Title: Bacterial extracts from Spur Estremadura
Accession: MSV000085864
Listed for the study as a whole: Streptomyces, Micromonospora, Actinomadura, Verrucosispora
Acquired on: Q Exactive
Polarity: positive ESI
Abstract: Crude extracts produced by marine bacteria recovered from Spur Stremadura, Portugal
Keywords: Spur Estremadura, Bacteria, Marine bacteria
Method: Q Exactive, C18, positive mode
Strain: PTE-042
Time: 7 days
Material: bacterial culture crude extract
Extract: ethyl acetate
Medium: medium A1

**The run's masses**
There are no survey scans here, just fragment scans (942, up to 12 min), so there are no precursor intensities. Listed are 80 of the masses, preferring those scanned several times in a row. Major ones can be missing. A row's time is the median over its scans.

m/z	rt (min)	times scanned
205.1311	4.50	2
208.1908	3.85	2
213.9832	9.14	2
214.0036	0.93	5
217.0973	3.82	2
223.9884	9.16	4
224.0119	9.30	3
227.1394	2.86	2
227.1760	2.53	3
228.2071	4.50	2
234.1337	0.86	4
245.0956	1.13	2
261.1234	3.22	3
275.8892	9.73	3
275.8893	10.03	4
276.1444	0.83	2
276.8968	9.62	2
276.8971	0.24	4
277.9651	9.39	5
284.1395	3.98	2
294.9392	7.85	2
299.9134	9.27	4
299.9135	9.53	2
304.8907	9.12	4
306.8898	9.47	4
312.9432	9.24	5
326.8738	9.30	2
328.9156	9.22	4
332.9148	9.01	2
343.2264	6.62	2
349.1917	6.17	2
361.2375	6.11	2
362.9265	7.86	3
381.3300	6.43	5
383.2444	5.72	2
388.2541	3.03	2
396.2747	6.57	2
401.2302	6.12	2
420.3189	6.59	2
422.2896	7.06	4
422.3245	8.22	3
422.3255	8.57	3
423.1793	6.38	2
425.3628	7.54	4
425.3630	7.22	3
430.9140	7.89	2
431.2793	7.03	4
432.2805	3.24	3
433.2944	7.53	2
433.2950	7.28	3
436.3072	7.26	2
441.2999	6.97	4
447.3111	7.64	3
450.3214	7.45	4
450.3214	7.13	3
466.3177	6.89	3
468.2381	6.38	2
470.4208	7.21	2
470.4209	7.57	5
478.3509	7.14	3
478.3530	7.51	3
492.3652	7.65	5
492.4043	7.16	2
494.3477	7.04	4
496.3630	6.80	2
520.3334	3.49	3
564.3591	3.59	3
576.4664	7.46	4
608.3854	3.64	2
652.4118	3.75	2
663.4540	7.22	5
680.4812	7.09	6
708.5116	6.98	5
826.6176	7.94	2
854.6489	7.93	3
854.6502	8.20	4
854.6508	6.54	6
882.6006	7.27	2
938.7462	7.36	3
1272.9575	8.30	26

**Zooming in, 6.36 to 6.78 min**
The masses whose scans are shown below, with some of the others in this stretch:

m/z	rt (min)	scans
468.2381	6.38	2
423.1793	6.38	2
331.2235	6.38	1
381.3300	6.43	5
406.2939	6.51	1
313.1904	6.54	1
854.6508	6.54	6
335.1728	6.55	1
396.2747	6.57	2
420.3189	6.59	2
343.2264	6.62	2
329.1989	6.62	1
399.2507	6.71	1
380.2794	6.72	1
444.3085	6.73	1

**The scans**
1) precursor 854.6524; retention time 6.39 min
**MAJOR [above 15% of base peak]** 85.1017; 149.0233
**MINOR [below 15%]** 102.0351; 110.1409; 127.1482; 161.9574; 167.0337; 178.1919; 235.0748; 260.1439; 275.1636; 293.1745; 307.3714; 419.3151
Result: [2M+NH4]+ of C26H42O4; a weak lead is Diisononyl phthalate, CC(C)CCCCCCOC(=O)c1ccccc1C(=O)OCCCCCCC(C)C or something close to it. Likely class: Benzene and substituted derivatives. This ion alone may not settle the call.
Annotated peaks: 85.1017: C6H13+; 127.1482: C9H19+; 149.0233: C8H5O3+; 167.0337: C8H7O4+; 275.1636: C17H23O3+; 293.1745: C17H25O4+; 419.3151: C26H43O4+

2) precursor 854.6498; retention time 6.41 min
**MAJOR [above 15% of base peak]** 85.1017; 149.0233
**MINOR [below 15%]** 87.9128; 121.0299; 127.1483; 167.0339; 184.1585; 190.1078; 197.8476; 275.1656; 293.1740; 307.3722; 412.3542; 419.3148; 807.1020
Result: [2M+NH4]+ of C26H42O4; a weak lead is Diisononyl phthalate, CC(C)CCCCCCOC(=O)c1ccccc1C(=O)OCCCCCCC(C)C or something close to it. This ion alone may not settle the call.
Annotated peaks: 85.1017: C6H13+; 127.1483: C9H19+; 149.0233: C8H5O3+; 167.0339: C8H7O4+; 275.1656: C17H23O3+; 419.3148: C26H43O4+

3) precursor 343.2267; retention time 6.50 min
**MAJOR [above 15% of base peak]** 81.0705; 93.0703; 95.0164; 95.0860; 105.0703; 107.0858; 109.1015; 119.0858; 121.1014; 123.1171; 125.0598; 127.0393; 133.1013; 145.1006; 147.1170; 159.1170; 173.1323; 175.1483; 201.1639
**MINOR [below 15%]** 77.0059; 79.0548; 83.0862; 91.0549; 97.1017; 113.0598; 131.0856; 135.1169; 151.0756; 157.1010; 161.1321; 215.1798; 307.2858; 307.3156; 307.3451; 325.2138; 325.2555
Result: The ion is C22H31O3+.
Annotated peaks: 79.0548: C6H7+; 81.0705: C6H9+; 83.0862: C6H11+; 91.0549: C7H7+; 93.0703: C7H9+; 95.0860: C7H11+; 97.1017: C7H13+; 105.0703: C8H9+; 107.0858: C8H11+; 109.1015: C8H13+; 113.0598: C6H9O2+; 119.0858: C9H11+; 121.1014: C9H13+; 123.1171: C9H15+; 125.0598: C7H9O2+; 127.0393: C6H7O3+; 131.0856: C10H11+; 133.1013: C10H13+; 135.1169: C10H15+; 145.1006: C11H13+; 147.1170: C11H15+; 151.0756: C9H11O2+; 157.1010: C12H13+; 159.1170: C12H15+; 161.1321: C12H17+; 173.1323: C13H17+; 175.1483: C13H19+; 201.1639: C15H21+; 215.1798: C16H23+

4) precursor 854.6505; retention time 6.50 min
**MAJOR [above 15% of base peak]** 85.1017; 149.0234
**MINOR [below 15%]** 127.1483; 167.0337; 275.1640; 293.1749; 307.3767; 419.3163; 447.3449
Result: C52H88NO8+; most likely C26H42O4 as [2M+NH4]+. No structure assigned. This ion alone may not settle the call.
Annotated peaks: 85.1017: C6H13+; 127.1483: C9H19+; 149.0234: C8H5O3+; 167.0337: C8H7O4+; 275.1640: C17H23O3+; 293.1749: C17H25O4+; 419.3163: C26H43O4+

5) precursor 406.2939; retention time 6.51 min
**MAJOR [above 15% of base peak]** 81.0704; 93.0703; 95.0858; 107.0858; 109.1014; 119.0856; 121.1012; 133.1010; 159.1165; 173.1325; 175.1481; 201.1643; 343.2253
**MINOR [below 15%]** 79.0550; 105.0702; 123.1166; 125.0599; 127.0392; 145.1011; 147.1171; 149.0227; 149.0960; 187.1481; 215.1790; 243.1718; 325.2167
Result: Ion formula probably C24H40NO4+.
Annotated peaks: 79.0550: C6H7+; 81.0704: C6H9+; 93.0703: C7H9+; 95.0858: C7H11+; 105.0702: C8H9+; 107.0858: C8H11+; 109.1014: C8H13+; 119.0856: C9H11+; 121.1012: C9H13+; 123.1166: C9H15+; 125.0599: C7H9O2+; 127.0392: C6H7O3+; 133.1010: C10H13+; 145.1011: C11H13+; 147.1171: C11H15+; 149.0227: C8H5O3+; 149.0960: C10H13O+; 159.1165: C12H15+; 173.1325: C13H17+; 175.1481: C13H19+; 187.1481: C14H19+; 201.1643: C15H21+; 215.1790: C16H23+; 325.2167: C22H29O2+

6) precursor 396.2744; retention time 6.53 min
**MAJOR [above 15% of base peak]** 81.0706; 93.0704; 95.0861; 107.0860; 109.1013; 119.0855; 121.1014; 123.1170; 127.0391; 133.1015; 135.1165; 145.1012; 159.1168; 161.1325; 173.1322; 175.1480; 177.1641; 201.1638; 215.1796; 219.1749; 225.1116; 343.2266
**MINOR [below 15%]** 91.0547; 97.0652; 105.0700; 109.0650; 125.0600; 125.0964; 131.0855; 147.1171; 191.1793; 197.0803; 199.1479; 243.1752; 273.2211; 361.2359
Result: The ion is C22H38NO5+.
Annotated peaks: 81.0706: C6H9+; 91.0547: C7H7+; 93.0704: C7H9+; 95.0861: C7H11+; 97.0652: C6H9O+; 105.0700: C8H9+; 107.0860: C8H11+; 109.0650: C7H9O+; 109.1013: C8H13+; 119.0855: C9H11+; 121.1014: C9H13+; 123.1170: C9H15+; 125.0600: C7H9O2+; 125.0964: C8H13O+; 127.0391: C6H7O3+; 131.0855: C10H11+; 133.1015: C10H13+; 135.1165: C10H15+; 145.1012: C11H13+; 147.1171: C11H15+; 159.1168: C12H15+; 161.1325: C12H17+; 173.1322: C13H17+; 175.1480: C13H19+; 177.1641: C13H21+; 191.1793: C14H23+; 199.1479: C15H19+; 201.1638: C15H21+; 215.1796: C16H23+; 219.1749: C15H23O+; 225.1116: C12H17O4+; 273.2211: C19H29O+; 343.2266: C22H31O3+ loss of 2 H2O + NH3

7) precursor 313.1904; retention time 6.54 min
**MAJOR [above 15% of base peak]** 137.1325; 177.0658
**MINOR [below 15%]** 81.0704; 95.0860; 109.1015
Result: The ion is C19H25N2O2+.
Annotated peaks: 81.0704: C6H9+; 95.0860: C7H11+; 137.1325: C10H17+; 177.0658: C9H9N2O2+

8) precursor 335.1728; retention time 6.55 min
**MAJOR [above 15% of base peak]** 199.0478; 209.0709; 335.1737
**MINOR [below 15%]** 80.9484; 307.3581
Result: C19H24N2NaO2+; most likely C19H24N2O2 as [M+Na]+. No structure assigned. This ion alone may not settle the call.
Annotated peaks: 199.0478: C9H8N2NaO2+; 209.0709: C13H9N2O+; 335.1737: C19H24N2NaO2+ precursor

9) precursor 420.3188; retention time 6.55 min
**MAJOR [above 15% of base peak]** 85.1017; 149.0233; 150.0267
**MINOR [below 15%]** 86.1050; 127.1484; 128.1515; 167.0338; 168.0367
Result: C26H43O4+; most likely C26H42O4 as [M+H]+. No structure assigned. Likely class: Benzene and substituted derivatives. What was isolated is the M+1 isotope of that ion.

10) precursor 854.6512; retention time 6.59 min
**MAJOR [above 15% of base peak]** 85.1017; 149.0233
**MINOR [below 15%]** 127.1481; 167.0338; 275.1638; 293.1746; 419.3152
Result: C52H88NO8+; most likely C26H42O4 as [2M+NH4]+. No structure assigned. Likely class: Benzene and substituted derivatives. This ion alone may not settle the call.
Annotated peaks: 85.1017: C6H13+; 127.1481: C9H19+; 149.0233: C8H5O3+; 167.0338: C8H7O4+; 275.1638: C17H23O3+; 293.1746: C17H25O4+; 419.3152: C26H43O4+

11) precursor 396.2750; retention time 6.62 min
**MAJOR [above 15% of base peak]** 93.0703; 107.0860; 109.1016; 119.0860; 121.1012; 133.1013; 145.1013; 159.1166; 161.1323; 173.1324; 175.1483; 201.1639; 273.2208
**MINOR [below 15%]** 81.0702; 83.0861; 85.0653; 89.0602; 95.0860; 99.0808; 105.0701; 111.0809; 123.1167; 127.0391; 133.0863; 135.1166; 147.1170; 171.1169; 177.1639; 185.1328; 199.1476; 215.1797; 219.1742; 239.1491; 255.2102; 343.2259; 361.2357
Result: C22H38NO5+; most likely C22H34O5 as [M+NH4]+. No structure assigned.
Annotated peaks: 81.0702: C6H9+; 83.0861: C6H11+; 85.0653: C5H9O+; 93.0703: C7H9+; 95.0860: C7H11+; 99.0808: C6H11O+; 105.0701: C8H9+; 107.0860: C8H11+; 109.1016: C8H13+; 111.0809: C7H11O+; 119.0860: C9H11+; 121.1012: C9H13+; 123.1167: C9H15+; 127.0391: C6H7O3+; 133.1013: C10H13+; 135.1166: C10H15+; 145.1013: C11H13+; 147.1170: C11H15+; 159.1166: C12H15+; 161.1323: C12H17+; 171.1169: C13H15+; 173.1324: C13H17+; 175.1483: C13H19+; 177.1639: C13H21+; 185.1328: C14H17+; 201.1639: C15H21+; 215.1797: C16H23+; 219.1742: C15H23O+; 255.2102: C19H27+; 273.2208: C19H29O+

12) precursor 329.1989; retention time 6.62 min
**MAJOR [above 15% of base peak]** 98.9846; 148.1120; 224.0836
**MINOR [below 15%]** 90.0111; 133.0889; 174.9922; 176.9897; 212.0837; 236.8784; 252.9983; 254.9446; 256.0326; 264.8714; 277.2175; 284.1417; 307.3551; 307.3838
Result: Losses from the precursor: C2H7N to 284.1417. Small ions: 148.1120 C10H14N+. Formula: undetermined. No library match.

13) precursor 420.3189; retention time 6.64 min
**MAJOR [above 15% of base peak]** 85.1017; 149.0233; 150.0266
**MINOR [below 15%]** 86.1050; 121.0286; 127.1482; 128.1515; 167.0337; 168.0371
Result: C26H43O4+; most likely C26H42O4 as [M+H]+. No structure assigned. What was isolated is the M+1 isotope of that ion.

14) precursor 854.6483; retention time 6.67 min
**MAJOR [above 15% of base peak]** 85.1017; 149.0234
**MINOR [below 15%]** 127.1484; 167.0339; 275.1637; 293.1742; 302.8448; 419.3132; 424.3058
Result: Ion formula probably C52H88NO8+. This ion alone may not settle the call.
Annotated peaks: 85.1017: C6H13+; 127.1484: C9H19+; 149.0234: C8H5O3+; 167.0339: C8H7O4+; 275.1637: C17H23O3+; 293.1742: C17H25O4+

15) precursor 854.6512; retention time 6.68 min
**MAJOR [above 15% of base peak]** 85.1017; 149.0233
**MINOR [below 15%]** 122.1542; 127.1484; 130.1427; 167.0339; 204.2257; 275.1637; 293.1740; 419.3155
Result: C52H88NO8+; most likely C26H42O4 as [2M+NH4]+. No structure assigned. Likely class: Benzene and substituted derivatives. This ion alone may not settle the call.
Annotated peaks: 85.1017: C6H13+; 127.1484: C9H19+; 149.0233: C8H5O3+; 167.0339: C8H7O4+; 275.1637: C17H23O3+; 293.1740: C17H25O4+; 419.3155: C26H43O4+

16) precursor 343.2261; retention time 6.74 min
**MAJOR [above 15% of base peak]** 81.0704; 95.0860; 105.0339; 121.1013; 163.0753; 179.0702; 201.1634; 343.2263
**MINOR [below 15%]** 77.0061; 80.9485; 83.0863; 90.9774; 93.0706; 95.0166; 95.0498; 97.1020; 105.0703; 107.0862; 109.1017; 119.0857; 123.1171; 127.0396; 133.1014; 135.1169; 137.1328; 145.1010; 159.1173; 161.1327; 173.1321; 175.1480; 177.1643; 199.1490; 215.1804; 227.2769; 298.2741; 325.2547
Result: Appears at about the same time as scan 11, and the two masses fit one molecule, C22H34O5, as [M+NH4]+ there and [M+H-2H2O]+ here. That would make the ion C22H31O3+.
Annotated peaks: 81.0704: C6H9+; 83.0863: C6H11+; 93.0706: C7H9+; 95.0860: C7H11+; 105.0339: C7H5O+; 107.0862: C8H11+; 109.1017: C8H13+; 119.0857: C9H11+; 121.1013: C9H13+; 123.1171: C9H15+; 127.0396: C6H7O3+; 133.1014: C10H13+; 135.1169: C10H15+; 137.1328: C10H17+; 145.1010: C11H13+; 159.1173: C12H15+; 163.0753: C10H11O2+; 173.1321: C13H17+; 175.1480: C13H19+; 179.0702: C10H11O3+; 201.1634: C15H21+; 343.2263: C22H31O3+ precursor
Chance of each structure for C22H30O3 [M+H]+: 0.34 siccanin, Cc1cc(O)c2c(c1)OC1(C)CCC3C(C)(C)CCCC34COC2C14; 0.12 teferidine, CC1=CCC2(C)CCC(O)(C(C)C)C2C(OC(=O)c2ccccc2)C1; 0.54 something else

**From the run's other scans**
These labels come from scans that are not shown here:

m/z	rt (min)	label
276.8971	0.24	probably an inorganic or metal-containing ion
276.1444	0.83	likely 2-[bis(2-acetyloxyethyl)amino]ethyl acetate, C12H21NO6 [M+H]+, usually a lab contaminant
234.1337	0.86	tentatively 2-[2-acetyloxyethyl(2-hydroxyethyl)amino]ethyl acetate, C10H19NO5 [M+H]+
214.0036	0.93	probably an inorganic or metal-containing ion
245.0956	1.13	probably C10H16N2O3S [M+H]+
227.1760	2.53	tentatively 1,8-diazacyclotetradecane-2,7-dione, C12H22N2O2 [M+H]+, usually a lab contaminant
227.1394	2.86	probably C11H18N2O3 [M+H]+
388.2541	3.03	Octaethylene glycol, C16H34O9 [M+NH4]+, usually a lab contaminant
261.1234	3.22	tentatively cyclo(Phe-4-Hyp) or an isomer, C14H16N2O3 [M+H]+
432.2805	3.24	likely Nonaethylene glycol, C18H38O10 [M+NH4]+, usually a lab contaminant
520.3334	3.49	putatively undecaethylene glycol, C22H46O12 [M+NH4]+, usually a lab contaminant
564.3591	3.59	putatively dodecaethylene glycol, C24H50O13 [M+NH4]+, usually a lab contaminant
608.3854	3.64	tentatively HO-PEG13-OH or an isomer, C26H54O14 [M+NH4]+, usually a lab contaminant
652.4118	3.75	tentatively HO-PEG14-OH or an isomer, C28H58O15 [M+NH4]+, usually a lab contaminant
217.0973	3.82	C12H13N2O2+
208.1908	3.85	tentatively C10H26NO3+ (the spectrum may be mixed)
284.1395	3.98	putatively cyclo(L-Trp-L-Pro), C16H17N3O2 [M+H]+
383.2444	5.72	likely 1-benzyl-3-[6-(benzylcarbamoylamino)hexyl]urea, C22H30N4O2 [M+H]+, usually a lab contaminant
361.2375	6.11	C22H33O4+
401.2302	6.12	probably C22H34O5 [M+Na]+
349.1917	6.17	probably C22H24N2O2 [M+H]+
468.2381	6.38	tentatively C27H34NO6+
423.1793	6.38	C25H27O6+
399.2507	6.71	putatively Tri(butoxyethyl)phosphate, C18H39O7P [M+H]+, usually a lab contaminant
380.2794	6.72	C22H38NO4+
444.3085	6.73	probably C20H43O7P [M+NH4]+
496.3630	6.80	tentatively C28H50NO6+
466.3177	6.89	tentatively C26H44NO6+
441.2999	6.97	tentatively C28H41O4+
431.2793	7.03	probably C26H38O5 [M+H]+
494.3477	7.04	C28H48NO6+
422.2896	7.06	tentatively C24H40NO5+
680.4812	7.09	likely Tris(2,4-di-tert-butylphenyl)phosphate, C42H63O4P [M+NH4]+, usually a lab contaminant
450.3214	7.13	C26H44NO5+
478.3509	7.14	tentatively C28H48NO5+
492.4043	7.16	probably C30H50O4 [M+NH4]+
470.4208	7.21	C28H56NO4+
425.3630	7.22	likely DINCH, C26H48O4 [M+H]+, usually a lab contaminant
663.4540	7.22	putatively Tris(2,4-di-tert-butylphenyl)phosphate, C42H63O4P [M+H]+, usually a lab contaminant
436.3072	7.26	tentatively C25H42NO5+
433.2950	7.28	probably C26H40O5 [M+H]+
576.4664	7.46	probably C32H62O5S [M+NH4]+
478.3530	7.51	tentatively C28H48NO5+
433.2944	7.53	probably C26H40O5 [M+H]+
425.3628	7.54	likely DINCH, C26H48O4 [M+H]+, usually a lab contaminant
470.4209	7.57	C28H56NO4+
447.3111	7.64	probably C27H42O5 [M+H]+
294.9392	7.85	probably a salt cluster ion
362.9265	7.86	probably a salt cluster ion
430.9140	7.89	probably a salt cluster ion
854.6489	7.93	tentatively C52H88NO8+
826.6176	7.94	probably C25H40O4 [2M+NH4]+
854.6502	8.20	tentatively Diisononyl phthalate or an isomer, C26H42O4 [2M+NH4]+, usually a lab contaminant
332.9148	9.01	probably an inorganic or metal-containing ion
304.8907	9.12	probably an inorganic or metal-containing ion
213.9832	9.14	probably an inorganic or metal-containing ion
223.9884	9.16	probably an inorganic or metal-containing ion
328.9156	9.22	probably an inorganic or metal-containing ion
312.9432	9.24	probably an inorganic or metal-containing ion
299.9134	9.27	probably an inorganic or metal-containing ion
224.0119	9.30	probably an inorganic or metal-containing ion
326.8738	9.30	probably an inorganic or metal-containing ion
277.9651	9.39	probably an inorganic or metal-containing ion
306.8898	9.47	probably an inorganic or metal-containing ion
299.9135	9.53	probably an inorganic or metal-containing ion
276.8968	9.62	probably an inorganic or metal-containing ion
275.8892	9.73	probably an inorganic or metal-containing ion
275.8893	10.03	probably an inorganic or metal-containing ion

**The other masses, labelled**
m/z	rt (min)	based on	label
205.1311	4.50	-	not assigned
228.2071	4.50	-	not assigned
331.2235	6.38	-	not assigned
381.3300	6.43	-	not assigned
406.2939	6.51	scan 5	tentatively C24H40NO4+
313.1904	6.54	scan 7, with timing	probably [M+H]+ of the molecule that gives 335.1728 (C19H24N2O2)
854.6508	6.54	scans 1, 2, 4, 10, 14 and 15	tentatively Diisononyl phthalate or an isomer, C26H42O4 [2M+NH4]+, usually a lab contaminant
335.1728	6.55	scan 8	probably C19H24N2O2 [M+Na]+
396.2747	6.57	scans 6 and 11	probably C22H34O5 [M+NH4]+
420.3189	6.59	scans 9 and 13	perhaps an isotope peak of C26H43O4+
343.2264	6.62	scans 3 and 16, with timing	probably [M+H-2H2O]+ of the molecule that gives 396.2747 (C22H34O5)
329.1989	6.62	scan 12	not assigned
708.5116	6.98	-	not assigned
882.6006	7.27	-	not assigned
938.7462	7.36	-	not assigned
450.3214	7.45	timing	probably [M+NH4]+ of the molecule that gives 433.2944 (C26H40O5)
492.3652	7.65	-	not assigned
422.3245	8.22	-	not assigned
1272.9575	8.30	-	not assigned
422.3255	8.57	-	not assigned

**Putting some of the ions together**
- At 6.55 min, 2 masses probably come from one molecule, C19H24N2O2: 335.1728 [M+Na]+ and 313.1904 [M+H]+.
- At 6.57 min, 2 masses probably come from one molecule, C22H34O5: 396.2747 [M+NH4]+ and 343.2264 [M+H-2H2O]+.
- At 7.53 min, 2 masses probably come from one molecule, C26H40O5: 433.2944 [M+H]+ and 450.3214 [M+NH4]+.